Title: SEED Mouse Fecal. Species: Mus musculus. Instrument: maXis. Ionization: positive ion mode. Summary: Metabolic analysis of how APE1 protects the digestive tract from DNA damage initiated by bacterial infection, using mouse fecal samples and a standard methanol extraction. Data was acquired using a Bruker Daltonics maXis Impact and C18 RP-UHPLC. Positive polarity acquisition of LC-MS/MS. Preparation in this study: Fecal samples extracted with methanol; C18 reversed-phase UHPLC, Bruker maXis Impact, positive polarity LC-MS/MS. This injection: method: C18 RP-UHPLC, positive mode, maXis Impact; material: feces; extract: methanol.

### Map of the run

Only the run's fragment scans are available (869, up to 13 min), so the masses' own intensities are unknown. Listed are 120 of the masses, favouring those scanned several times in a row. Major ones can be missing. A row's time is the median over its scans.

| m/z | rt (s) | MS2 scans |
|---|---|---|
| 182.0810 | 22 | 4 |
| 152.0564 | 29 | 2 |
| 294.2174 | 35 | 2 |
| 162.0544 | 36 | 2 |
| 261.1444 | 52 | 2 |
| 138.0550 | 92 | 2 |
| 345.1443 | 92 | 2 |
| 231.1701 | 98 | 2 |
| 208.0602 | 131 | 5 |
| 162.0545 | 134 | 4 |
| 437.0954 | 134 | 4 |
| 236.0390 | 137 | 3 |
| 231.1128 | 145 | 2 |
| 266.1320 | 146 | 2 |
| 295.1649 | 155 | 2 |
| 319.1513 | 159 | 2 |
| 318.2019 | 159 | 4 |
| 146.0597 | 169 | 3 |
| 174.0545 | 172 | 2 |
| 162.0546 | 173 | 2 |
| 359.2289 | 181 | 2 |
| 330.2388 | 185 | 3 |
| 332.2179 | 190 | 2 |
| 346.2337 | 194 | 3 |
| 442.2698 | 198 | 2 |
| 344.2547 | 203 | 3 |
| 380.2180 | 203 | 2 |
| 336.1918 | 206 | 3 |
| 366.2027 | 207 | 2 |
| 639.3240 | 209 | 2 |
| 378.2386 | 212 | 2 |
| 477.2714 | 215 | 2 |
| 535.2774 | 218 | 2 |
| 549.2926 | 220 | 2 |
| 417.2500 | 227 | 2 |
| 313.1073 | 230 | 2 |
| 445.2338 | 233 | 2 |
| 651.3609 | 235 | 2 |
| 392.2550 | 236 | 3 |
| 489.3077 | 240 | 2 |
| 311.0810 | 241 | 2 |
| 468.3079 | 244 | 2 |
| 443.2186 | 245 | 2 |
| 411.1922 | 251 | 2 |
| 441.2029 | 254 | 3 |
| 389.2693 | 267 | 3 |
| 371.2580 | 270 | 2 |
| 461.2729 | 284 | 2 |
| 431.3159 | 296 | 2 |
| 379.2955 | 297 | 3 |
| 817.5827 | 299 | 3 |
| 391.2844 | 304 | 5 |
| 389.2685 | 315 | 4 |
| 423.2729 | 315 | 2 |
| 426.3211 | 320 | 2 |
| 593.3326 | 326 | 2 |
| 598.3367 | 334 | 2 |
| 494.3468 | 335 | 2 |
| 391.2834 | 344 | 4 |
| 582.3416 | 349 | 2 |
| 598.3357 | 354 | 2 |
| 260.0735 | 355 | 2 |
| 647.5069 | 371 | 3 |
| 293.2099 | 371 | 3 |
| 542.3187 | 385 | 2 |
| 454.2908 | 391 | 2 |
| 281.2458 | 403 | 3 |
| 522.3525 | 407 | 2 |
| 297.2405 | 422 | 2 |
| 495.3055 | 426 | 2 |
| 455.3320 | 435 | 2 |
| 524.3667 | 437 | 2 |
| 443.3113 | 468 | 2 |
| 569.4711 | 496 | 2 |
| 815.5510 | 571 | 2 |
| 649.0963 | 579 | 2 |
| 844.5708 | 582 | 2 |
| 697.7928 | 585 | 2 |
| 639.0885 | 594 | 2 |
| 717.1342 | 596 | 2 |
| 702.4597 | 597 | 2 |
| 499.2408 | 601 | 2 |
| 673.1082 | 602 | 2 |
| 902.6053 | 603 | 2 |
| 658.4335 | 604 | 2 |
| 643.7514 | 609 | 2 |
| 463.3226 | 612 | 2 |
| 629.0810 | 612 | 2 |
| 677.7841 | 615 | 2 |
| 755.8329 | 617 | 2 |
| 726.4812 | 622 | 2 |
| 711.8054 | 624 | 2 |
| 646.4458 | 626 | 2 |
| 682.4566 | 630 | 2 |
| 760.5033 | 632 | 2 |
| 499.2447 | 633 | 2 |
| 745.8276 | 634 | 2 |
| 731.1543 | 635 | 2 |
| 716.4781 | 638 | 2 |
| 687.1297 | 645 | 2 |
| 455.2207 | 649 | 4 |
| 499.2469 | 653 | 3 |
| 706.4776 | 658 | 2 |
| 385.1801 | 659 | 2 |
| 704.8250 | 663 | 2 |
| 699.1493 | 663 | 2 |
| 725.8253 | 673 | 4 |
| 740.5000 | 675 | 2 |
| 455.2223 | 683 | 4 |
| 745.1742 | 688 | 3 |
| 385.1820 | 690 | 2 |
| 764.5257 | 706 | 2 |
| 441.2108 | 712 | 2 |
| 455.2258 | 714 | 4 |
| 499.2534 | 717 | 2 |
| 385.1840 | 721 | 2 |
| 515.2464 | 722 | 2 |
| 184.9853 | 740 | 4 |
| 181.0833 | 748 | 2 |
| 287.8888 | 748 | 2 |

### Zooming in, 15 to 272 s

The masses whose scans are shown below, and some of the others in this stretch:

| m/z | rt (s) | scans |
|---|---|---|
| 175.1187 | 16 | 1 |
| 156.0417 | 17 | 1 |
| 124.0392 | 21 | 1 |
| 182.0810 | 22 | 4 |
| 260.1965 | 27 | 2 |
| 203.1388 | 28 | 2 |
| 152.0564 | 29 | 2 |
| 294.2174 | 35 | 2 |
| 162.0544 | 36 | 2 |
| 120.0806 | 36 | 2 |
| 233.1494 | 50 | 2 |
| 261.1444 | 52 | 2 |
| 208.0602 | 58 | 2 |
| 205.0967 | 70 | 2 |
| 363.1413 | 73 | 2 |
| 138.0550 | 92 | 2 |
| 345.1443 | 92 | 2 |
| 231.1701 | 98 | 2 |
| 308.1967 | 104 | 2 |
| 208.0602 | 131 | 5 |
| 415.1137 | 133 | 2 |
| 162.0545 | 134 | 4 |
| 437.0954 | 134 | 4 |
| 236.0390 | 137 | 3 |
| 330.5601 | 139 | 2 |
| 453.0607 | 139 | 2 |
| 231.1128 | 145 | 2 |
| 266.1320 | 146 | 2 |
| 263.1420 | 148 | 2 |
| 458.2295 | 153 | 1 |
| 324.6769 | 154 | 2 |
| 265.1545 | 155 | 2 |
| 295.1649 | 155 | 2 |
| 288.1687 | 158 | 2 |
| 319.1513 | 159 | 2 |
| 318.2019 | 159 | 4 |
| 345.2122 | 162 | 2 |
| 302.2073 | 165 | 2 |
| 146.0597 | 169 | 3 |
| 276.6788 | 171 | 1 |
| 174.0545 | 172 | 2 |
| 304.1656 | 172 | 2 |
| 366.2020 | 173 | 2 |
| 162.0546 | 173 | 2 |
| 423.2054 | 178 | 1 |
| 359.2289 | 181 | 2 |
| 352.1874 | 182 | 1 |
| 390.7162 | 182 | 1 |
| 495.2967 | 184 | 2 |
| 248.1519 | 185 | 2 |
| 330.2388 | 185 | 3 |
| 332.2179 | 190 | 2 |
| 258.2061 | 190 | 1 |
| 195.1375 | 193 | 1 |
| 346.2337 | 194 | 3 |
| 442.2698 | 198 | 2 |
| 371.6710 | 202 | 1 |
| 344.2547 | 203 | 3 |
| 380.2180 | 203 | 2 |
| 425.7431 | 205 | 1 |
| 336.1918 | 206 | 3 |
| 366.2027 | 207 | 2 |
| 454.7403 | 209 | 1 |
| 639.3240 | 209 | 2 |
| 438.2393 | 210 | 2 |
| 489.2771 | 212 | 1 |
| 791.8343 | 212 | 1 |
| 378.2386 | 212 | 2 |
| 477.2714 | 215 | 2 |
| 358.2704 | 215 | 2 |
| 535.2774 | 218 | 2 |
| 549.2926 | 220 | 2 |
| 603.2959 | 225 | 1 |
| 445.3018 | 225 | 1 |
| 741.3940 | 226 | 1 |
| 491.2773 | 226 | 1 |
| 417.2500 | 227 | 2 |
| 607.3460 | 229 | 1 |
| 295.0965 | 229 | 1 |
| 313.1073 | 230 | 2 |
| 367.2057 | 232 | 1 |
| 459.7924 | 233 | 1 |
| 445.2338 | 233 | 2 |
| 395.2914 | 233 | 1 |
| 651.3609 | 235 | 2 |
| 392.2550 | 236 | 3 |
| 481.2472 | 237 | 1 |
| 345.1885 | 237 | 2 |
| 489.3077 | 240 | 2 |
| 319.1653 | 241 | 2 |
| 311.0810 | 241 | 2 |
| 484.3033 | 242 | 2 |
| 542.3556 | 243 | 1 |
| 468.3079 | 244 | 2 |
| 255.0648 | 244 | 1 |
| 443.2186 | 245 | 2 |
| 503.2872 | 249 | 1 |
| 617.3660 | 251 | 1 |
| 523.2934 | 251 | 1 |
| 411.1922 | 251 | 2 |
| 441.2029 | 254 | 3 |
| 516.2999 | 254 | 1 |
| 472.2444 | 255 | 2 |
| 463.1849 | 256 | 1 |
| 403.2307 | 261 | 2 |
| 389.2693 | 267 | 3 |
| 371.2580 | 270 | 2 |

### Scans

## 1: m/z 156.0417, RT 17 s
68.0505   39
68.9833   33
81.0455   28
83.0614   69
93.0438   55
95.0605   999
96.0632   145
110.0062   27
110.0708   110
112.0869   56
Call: No annotation.

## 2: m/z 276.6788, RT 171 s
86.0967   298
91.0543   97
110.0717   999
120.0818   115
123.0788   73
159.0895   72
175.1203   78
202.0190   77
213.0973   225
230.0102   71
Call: No annotation.

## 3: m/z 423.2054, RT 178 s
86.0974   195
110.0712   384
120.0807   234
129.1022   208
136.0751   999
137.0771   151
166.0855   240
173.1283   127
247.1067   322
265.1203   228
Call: Small ions: 86.0974 C5H12N+. Possible markers: 86.0974 (leucine or isoleucine immonium).

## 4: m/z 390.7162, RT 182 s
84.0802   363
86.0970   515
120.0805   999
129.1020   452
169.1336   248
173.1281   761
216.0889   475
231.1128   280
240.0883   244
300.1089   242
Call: Small ions: 86.0970 C5H12N+, 84.0802 C5H10N+. Possible markers: 86.0970 (leucine or isoleucine immonium), 84.0802 (lysine or pipecolate immonium).

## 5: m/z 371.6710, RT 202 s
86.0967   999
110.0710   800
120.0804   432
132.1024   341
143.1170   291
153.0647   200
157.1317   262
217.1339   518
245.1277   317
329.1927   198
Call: Small ions: 86.0967 C5H12N+. Possible markers: 86.0967 (leucine or isoleucine immonium).

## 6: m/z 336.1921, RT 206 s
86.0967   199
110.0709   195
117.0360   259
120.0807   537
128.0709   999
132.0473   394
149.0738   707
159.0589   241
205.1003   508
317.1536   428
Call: Peaks explained: 205.1003 C16H13+, 128.0709 C6H10NO2+, 120.0807 C8H10N+. Ion C17H26N3O4+, likely [M+H]+ of C17H25N3O4; structure open. Confidence 0.91.
Candidates for C17H25N3O4 [M+H]+, with the chance of each:
  Gly-Leu-Phe, CC(C)CC(NC(=O)CN)C(=O)NC(Cc1ccccc1)C(=O)O (16%)
  Gly-Ile-Phe, CCC(C)C(NC(=O)CN)C(=O)NC(Cc1ccccc1)C(=O)O (14%)
  other (70%)

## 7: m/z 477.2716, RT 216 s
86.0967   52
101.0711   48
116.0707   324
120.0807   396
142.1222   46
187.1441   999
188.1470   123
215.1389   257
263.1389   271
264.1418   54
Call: Assigned product ions: 263.1389 C14H19N2O3+, 187.1441 C9H19N2O2+, 120.0807 C8H10N+, 116.0707 C5H10NO2+. Ion C24H37N4O6+, likely [M+H]+ of C24H36N4O6; structure open. Confidence 0.99. Class: Polypeptides.
Candidates for C24H36N4O6 [M+H]+, with the chance of each:
  CCC(C)C(NC(=O)C(N)C(C)O)C(=O)NC(Cc1ccccc1)C(=O)N1CCCC1C(=O)O (in silico) (13%)
  CC(C)CC(NC(=O)C(N)C(C)O)C(=O)NC(Cc1ccccc1)C(=O)N1CCCC1C(=O)O (in silico) (8%)
  other (79%)

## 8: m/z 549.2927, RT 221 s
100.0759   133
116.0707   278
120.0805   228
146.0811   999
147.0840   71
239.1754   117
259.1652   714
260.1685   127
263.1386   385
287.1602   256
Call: Small ions: 116.0707 C5H10NO2+.

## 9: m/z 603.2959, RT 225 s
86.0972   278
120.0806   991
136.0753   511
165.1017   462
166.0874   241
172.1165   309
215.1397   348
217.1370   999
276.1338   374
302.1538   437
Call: Small ions: 86.0972 C5H12N+. Possible markers: 86.0972 (leucine or isoleucine immonium).

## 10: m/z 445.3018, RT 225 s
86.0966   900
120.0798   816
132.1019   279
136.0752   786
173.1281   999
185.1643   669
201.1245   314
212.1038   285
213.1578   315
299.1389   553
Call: Ion C21H41N4O6+, likely [M+H]+ of C21H40N4O6; structure open. A better scan would help confirm this. Confidence 0.89.

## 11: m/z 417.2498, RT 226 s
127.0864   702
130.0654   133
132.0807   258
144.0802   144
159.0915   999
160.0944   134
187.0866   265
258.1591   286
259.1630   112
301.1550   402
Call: Ion C22H33N4O4+, likely [M+H]+ of C22H32N4O4; structure open. Confidence 0.99.
Candidates for C22H32N4O4 [M+H]+, with the chance of each:
  CC(C)CC(NC(=O)C(Cc1c[nH]c2ccccc12)NC(=O)C(N)C(C)C)C(=O)O (8%)
  CCC(C)C(NC(=O)C(Cc1c[nH]c2ccccc12)NC(=O)C(N)C(C)C)C(=O)O (5%)
  other (87%)

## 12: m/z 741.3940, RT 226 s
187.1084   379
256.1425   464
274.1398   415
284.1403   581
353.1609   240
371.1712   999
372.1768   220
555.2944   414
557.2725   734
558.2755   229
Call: Ion C36H53N8O9+, likely [M+H]+ of C36H52N8O9; structure open. Confidence 0.81. Class: Polypeptides. A better scan would help confirm this.

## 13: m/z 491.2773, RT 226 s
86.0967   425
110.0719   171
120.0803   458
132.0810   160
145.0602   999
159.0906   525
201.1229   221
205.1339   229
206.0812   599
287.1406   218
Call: Small ions: 86.0967 C5H12N+. Possible markers: 86.0967 (leucine or isoleucine immonium).

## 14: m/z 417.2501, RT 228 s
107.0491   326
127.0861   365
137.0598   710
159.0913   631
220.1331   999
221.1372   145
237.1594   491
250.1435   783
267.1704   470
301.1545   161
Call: Ion C22H33N4O4+, likely [M+H]+ of C22H32N4O4; structure open. A better scan would help confirm this. Confidence 0.93.
Candidates for C22H32N4O4 [M+H]+, with the chance of each:
  CC(C)CC(NC(=O)C(Cc1c[nH]c2ccccc12)NC(=O)C(N)C(C)C)C(=O)O (7%)
  CCC(C)C(NC(=O)C(Cc1c[nH]c2ccccc12)NC(=O)C(N)C(C)C)C(=O)O (4%)
  other (89%)

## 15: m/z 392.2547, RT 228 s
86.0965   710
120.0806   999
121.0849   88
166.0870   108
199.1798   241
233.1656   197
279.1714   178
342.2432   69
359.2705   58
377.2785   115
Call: Assigned product ions: 233.1656 C14H21N2O+, 199.1798 C11H23N2O+, 166.0870 C9H12NO2+, 120.0806 C8H10N+, 86.0965 C5H12N+. Ion C21H34N3O4+, likely [M+H]+ of C21H33N3O4; structure open. Confidence 0.96.
Candidates for C21H33N3O4 [M+H]+, with the chance of each:
  Leu-Leu-Phe, CC(C)CC(N)C(=O)NC(CC(C)C)C(=O)NC(Cc1ccccc1)C(=O)O (23%)
  Ile-Leu-Phe, CCC(C)C(N)C(=O)NC(CC(C)C)C(=O)NC(Cc1ccccc1)C(=O)O (4%)
  Leu-Ile-Phe, CCC(C)C(NC(=O)C(N)CC(C)C)C(=O)NC(Cc1ccccc1)C(=O)O (3%)
  other (70%)

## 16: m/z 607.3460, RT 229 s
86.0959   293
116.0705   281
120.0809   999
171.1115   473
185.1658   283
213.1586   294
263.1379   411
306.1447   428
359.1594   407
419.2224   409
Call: Ion C29H47N6O8+, likely [M+H]+ of C29H46N6O8; structure open. A better scan would help confirm this. Confidence 0.89.

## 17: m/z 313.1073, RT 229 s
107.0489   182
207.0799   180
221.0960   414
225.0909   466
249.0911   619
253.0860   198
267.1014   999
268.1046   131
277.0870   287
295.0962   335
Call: Fragment formulas: 267.1014 C17H15O3+, 249.0911 C17H13O2+, 225.0909 C15H13O2+. The ion is C18H17O5+. Confidence 1.00.

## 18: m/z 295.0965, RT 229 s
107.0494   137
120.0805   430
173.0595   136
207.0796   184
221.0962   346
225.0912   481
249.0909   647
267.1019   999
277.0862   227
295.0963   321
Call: Losses from the precursor: H2O to 277.0862, CO to 267.1019, CH2O2 to 249.0909, C2H2O3 to 221.0962. Ranked ion formulas (unconfirmed): C10H19N2O6S+ 0.21. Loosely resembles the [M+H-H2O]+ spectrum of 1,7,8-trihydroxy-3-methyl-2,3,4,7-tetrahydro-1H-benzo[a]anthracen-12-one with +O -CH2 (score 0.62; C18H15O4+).

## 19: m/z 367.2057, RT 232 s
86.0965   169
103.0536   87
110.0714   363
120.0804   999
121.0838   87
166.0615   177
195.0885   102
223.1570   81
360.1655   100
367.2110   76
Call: Small ions: 86.0965 C5H12N+. Possible markers: 86.0965 (leucine or isoleucine immonium). Ranked ion formulas (unconfirmed): C15H31N2O8+ 0.09.

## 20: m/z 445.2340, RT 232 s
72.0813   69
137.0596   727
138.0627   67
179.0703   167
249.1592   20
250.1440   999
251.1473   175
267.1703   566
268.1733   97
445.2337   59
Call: Tentatively JBIR-94, COc1cc(CCC(=O)NCCCCNC(=O)CCc2ccc(O)c(OC)c2)ccc1O (C24H32N2O6, [M+H]+). Confidence 0.69.
Candidates for C24H32N2O6 [M+H]+, with the chance of each:
  JBIR-94, COc1cc(CCC(=O)NCCCCNC(=O)CCc2ccc(O)c(OC)c2)ccc1O (69%)
  other (31%)

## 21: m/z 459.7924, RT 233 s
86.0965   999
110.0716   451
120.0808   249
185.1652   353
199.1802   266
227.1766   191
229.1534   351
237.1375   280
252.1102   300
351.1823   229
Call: Small ions: 120.0808 C8H10N+, 86.0965 C5H12N+. Possible markers: 120.0808 (phenylalanine immonium), 86.0965 (leucine or isoleucine immonium).

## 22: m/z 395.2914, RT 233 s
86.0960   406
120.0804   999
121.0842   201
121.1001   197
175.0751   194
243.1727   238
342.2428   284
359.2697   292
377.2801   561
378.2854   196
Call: Losses from the precursor: H2O to 377.2801, 2 H2O to 359.2697. Best ion formula, uncertain: C22H39N2O4+. A better scan would help confirm this. Confidence 0.77.

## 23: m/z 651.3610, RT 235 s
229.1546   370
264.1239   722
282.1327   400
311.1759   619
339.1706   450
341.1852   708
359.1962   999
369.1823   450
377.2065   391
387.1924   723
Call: Ion C32H51N4O10+, likely [M+H]+ of C32H50N4O10; structure open. Confidence 0.94. Class: Carboxylic acids and derivatives.
Candidates for C32H50N4O10 [M+H]+, with the chance of each:
  CC(C)CC(NC(=O)C(Cc1ccccc1)NCC(=O)C(O)C(O)C(O)CO)C(=O)NC(CC(C)C)C(=O)N1CCCC1C(=O)O (in silico) (18%)
  other (82%)

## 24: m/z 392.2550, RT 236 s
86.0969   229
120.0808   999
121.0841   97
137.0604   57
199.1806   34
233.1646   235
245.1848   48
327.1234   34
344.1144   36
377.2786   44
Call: Tentatively Phe-Leu-Ile, CCC(C)C(NC(=O)C(CC(C)C)NC(=O)C(N)Cc1ccccc1)C(=O)O or a related isomer (C21H33N3O4, [M+H]+). Confidence 0.52. Class: Polypeptides.

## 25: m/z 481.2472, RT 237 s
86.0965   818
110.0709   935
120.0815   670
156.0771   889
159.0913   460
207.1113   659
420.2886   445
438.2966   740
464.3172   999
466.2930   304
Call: Small ions: 86.0965 C5H12N+. Possible markers: 86.0965 (leucine or isoleucine immonium).

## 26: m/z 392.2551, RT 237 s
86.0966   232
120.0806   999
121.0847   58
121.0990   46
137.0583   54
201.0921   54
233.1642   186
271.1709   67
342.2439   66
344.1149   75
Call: Assigned product ions: 233.1642 C14H21N2O+, 120.0806 C8H10N+, 86.0966 C5H12N+. Tentatively Phe-Ile-Leu, CCC(C)C(NC(=O)C(N)Cc1ccccc1)C(=O)NC(CC(C)C)C(=O)O or a related isomer (C21H33N3O4, [M+H]+). Confidence 0.51. Class: Polypeptides.

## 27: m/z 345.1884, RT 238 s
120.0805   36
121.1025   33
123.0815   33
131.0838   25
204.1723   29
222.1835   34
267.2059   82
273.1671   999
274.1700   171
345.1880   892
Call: Ion C15H30NaO7+, likely [M+Na]+ of C15H30O7; structure open. Confidence 0.92.
Candidates for C15H30O7 [M+Na]+, with the chance of each:
  CC(O)COC(C)COC(C)COC(C)COCCC(=O)O (22%)
  CC(O)COC(C)COC(C)COC(C)COC(C)C(=O)O (in silico) (12%)
  CCCCOCCOCCOCCOCCOCCC(=O)O (7%)
  other (59%)

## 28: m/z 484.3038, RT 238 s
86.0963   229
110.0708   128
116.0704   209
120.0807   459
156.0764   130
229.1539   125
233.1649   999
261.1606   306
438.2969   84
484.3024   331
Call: Small ions: 120.0807 C8H10N+, 116.0704 C5H10NO2+, 86.0963 C5H12N+. Possible markers: 120.0807 (phenylalanine immonium), 86.0963 (leucine or isoleucine immonium). Ranked ion formulas (unconfirmed): C24H42N3O7+ 0.18.

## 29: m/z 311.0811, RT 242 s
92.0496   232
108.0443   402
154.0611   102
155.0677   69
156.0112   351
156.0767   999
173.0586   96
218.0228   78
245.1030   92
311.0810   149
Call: Likely Sulfadimethoxine, COc1cc(NS(=O)(=O)c2ccc(N)cc2)nc(OC)n1 (C12H14N4O4S, [M+H]+). Confidence 0.79.
Candidates for C12H14N4O4S [M+H]+, with the chance of each:
  Sulfadimethoxine, COc1cc(NS(=O)(=O)c2ccc(N)cc2)nc(OC)n1 (79%)
  sulphamoprine, COc1cc(OC)nc(NS(=O)(=O)c2ccc(N)cc2)n1 (9%)
  Sulfadoxine, COc1ncnc(NS(=O)(=O)c2ccc(N)cc2)c1OC (5%)
  other (7%)

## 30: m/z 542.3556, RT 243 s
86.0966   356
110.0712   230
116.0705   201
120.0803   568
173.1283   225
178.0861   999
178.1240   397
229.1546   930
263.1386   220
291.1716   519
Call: Small ions: 116.0705 C5H10NO2+, 86.0966 C5H12N+. Possible markers: 86.0966 (leucine or isoleucine immonium). Ranked ion formulas (unconfirmed): C31H48N3O5+ 0.13.

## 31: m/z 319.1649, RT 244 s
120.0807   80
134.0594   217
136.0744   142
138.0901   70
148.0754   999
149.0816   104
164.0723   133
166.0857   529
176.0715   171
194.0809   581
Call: Ion C17H23N2O4+, likely [M+H]+ of C17H22N2O4; structure open. Confidence 0.85.

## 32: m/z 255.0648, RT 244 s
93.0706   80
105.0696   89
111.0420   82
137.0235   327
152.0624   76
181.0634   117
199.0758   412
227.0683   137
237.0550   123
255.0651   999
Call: Losses from the precursor: H2O to 237.0550, CO to 227.0683, C2H2O3 to 181.0634. Assigned product ions: 199.0758 C13H11O2+, 137.0235 C7H5O3+. Likely Hispidol, O=C1C(=Cc2ccc(O)cc2)Oc2cc(O)ccc21 or a close isomer (C15H10O4, [M+H]+). Confidence 0.83.
Candidates for C15H10O4 [M+H]+, with the chance of each:
  Hispidol, O=C1C(=Cc2ccc(O)cc2)Oc2cc(O)ccc21 (48%)
  Daidzein, O=c1c(-c2ccc(O)cc2)coc2cc(O)ccc12 (14%)
  other (38%)

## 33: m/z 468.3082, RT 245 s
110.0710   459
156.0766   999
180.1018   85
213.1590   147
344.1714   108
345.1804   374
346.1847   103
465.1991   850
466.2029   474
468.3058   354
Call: Best ion formula, uncertain: C24H42N3O6+. A better scan would help confirm this.

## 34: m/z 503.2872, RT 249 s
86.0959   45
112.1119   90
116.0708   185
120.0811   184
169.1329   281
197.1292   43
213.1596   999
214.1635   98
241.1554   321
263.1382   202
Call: The ion is C26H39N4O6+. Confidence 0.96.

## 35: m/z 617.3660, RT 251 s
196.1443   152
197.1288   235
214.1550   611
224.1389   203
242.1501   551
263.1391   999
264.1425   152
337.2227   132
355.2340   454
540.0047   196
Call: Ion C31H49N6O7+, likely [M+H]+ of C31H48N6O7; structure open. Confidence 0.98. Class: Polypeptides.

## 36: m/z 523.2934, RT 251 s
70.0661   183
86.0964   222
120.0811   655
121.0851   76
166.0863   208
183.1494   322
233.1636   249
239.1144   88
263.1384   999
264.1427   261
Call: Ion C29H39N4O5+, likely [M+H]+ of C29H38N4O5; structure open. Confidence 0.94.
Candidates for C29H38N4O5 [M+H]+, with the chance of each:
  CCC(C)C(NC(=O)C(N)Cc1ccccc1)C(=O)N1CCCC1C(=O)NC(Cc1ccccc1)C(=O)O (in silico) (10%)
  CC(C)CC(NC(=O)C(N)Cc1ccccc1)C(=O)N1CCCC1C(=O)NC(Cc1ccccc1)C(=O)O (in silico) (9%)
  other (81%)

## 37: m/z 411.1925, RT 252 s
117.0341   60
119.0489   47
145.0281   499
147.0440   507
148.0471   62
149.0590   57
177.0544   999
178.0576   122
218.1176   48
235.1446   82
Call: Likely COc1cc(C=CC(=O)NCCCCNC(=O)C=Cc2ccc(O)cc2)ccc1O (C23H26N2O5, [M+H]+). A better scan would help confirm this. Confidence 0.74.
Candidates for C23H26N2O5 [M+H]+, with the chance of each:
  COc1cc(C=CC(=O)NCCCCNC(=O)C=Cc2ccc(O)cc2)ccc1O (74%)
  other (26%)

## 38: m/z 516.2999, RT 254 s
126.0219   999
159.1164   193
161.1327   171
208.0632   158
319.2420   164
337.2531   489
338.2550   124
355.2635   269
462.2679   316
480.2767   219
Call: Putatively taurohyocholic acid (C26H45NO7S, [M+H]+): CC(CCC(=O)NCCS(=O)(=O)O)C1CCC2C3C(O)C(O)C4CC(O)CCC4(C)C3CCC12C

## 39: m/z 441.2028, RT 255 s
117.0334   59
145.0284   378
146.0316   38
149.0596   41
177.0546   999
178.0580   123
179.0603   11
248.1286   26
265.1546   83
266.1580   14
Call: Fragments: 177.0546 C10H9O3+, 145.0284 C9H5O2+. [M+H]+ of Diferuloyl putrescine (C24H28N2O6); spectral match. COc1cc(C=CC(=O)NCCCCNC(=O)C=Cc2ccc(O)c(OC)c2)ccc1O. Class: Benzenoids > Phenols.

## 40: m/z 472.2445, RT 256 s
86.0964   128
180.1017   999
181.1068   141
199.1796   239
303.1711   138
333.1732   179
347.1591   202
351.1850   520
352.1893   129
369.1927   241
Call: Small ions: 86.0964 C5H12N+.

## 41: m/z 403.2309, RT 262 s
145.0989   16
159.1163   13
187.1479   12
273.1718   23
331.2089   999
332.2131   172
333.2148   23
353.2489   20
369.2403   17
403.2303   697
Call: Ion C18H36NaO8+, likely [M+Na]+ of C18H36O8; structure open. A better scan would help confirm this. Confidence 0.79.
Candidates for C18H36O8 [M+Na]+, with the chance of each:
  CC(O)COC(C)COC(C)COC(C)COC(C)COCCC(=O)O (23%)
  CCC(C)COCCOCCOCCOCCOCCOCCC(=O)O (9%)
  other (68%)

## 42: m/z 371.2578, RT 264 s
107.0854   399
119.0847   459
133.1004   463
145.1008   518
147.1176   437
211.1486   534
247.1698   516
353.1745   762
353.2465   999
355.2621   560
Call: The ion is C24H35O3+. Confidence 0.99. Class: Steroids and steroid derivatives.
Candidates for C24H38O5 [M+H-2H2O]+, with the chance of each:
  CC(CCC(=O)O)C1CCC2C3C(O)CC4CC(O)CCC4(C)C3C=C(O)C12C (17%)
  other (83%)

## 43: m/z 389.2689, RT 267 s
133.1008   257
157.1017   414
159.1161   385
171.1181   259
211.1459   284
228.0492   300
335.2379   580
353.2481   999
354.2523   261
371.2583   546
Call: The ion is C24H37O4+. Confidence 1.00. Class: Steroids and steroid derivatives.

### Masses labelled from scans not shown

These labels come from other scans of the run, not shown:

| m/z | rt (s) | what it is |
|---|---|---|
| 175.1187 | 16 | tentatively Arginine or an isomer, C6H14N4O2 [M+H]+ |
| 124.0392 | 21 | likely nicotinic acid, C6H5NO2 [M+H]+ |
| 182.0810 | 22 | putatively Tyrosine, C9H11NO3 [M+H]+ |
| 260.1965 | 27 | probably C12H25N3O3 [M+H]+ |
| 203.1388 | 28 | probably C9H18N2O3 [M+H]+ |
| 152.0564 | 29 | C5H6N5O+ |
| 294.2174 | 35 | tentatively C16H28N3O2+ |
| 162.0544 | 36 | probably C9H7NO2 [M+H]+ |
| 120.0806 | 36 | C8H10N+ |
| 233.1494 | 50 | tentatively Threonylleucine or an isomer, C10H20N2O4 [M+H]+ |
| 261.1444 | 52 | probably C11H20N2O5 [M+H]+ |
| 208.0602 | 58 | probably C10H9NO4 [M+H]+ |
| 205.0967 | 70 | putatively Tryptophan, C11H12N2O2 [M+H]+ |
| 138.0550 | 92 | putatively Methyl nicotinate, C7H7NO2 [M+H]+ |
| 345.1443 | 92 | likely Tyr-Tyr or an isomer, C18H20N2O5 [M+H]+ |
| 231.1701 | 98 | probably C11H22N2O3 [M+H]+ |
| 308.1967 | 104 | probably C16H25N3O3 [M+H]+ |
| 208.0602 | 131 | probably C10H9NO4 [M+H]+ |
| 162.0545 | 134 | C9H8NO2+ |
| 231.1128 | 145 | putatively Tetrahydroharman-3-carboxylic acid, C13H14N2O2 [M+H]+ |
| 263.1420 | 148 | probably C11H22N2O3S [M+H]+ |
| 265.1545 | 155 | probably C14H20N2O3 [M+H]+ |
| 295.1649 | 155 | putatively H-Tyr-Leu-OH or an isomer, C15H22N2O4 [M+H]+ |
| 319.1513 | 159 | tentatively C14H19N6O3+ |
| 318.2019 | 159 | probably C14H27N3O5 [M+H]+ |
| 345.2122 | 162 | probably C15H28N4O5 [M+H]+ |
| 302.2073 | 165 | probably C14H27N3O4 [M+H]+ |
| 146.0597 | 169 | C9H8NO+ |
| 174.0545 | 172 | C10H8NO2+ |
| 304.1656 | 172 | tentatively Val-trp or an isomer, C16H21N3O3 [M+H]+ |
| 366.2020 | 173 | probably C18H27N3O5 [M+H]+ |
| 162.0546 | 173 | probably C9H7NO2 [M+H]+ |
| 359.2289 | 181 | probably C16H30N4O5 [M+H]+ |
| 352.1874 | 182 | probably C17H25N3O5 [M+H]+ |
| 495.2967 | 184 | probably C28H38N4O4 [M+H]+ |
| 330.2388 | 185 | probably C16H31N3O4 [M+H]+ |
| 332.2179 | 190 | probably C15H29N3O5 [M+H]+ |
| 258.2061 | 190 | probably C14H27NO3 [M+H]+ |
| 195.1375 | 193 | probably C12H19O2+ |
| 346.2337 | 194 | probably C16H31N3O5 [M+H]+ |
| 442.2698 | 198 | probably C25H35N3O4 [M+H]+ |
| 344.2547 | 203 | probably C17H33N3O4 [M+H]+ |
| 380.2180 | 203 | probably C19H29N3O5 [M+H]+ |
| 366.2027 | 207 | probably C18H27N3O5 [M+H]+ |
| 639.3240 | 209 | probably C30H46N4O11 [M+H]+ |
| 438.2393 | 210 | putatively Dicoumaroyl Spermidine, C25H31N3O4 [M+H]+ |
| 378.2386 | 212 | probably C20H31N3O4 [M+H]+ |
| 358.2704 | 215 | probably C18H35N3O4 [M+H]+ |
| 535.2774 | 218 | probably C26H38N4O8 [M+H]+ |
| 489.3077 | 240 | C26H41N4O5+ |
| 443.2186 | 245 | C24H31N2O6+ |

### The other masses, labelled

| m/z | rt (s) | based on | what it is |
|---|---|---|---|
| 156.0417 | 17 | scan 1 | unknown |
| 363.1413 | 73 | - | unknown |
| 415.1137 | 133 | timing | probably [2M+H]+ of the molecule that gives 208.0602 (C10H9NO4) |
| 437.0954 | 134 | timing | probably [2M+Na]+ of the molecule that gives 208.0602 (C10H9NO4) |
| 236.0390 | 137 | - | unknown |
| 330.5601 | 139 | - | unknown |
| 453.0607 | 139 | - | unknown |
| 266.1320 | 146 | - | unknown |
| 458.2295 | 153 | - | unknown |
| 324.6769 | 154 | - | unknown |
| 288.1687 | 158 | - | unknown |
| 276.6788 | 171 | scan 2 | unknown |
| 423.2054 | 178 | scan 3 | unknown |
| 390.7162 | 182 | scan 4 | unknown |
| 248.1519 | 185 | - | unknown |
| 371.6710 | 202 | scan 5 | unknown |
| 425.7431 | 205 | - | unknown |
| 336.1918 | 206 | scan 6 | probably C17H25N3O4 [M+H]+ |
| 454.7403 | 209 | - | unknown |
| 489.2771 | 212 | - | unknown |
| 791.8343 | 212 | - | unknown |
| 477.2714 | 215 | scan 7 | probably C24H36N4O6 [M+H]+ |
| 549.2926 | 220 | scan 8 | unknown |
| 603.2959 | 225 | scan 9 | unknown |
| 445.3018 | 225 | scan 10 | probably C21H40N4O6 [M+H]+ |
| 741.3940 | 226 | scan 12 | probably C36H52N8O9 [M+H]+ |
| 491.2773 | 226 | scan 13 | unknown |
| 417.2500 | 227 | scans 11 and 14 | probably C22H32N4O4 [M+H]+ |
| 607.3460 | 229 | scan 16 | probably C29H46N6O8 [M+H]+ |
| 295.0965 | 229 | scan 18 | unknown |
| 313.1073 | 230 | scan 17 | C18H17O5+ |
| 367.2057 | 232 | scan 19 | unknown |
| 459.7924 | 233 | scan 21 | unknown |
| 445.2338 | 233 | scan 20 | tentatively JBIR-94, C24H32N2O6 [M+H]+ |
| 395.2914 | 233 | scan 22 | tentatively C22H39N2O4+ |
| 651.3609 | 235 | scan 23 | probably C32H50N4O10 [M+H]+ |
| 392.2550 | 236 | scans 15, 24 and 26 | tentatively Phe-Leu-Ile or an isomer, C21H33N3O4 [M+H]+ |
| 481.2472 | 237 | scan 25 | unknown |
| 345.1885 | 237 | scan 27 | probably C15H30O7 [M+Na]+ |
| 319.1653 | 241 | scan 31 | probably C17H22N2O4 [M+H]+ |
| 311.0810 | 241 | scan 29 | likely Sulfadimethoxine, C12H14N4O4S [M+H]+, often an added standard |
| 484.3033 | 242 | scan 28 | unknown |
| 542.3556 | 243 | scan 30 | unknown |
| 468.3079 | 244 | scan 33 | tentatively C24H42N3O6+ |
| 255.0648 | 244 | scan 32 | likely Hispidol or an isomer, C15H10O4 [M+H]+ |
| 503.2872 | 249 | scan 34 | C26H39N4O6+ |
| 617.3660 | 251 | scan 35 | probably C31H48N6O7 [M+H]+ |
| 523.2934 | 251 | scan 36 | probably C29H38N4O5 [M+H]+ |
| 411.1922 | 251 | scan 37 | likely COc1cc(C=CC(=O)NCCCCNC(=O)C=Cc2ccc(O)cc2)ccc1O, C23H26N2O5 [M+H]+ |
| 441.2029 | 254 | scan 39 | putatively Diferuloyl putrescine, C24H28N2O6 [M+H]+ |
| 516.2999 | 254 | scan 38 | putatively taurohyocholic acid, C26H45NO7S [M+H]+ |
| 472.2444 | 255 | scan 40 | unknown |
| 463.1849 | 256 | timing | probably [M+Na]+ of the molecule that gives 441.2029 (putatively Diferuloyl putrescine) |
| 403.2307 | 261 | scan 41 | probably C18H36O8 [M+Na]+ |
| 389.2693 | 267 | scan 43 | C24H37O4+ |
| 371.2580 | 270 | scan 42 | C24H35O3+ |

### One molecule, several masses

- At 131 s, 3 masses probably come from one molecule, C10H9NO4: 208.0602 [M+H]+, 415.1137 [2M+H]+ and 437.0954 [2M+Na]+.
- At 254 s, 2 masses probably come from one molecule, putatively Diferuloyl putrescine (C24H28N2O6): 441.2029 [M+H]+ and 463.1849 [M+Na]+.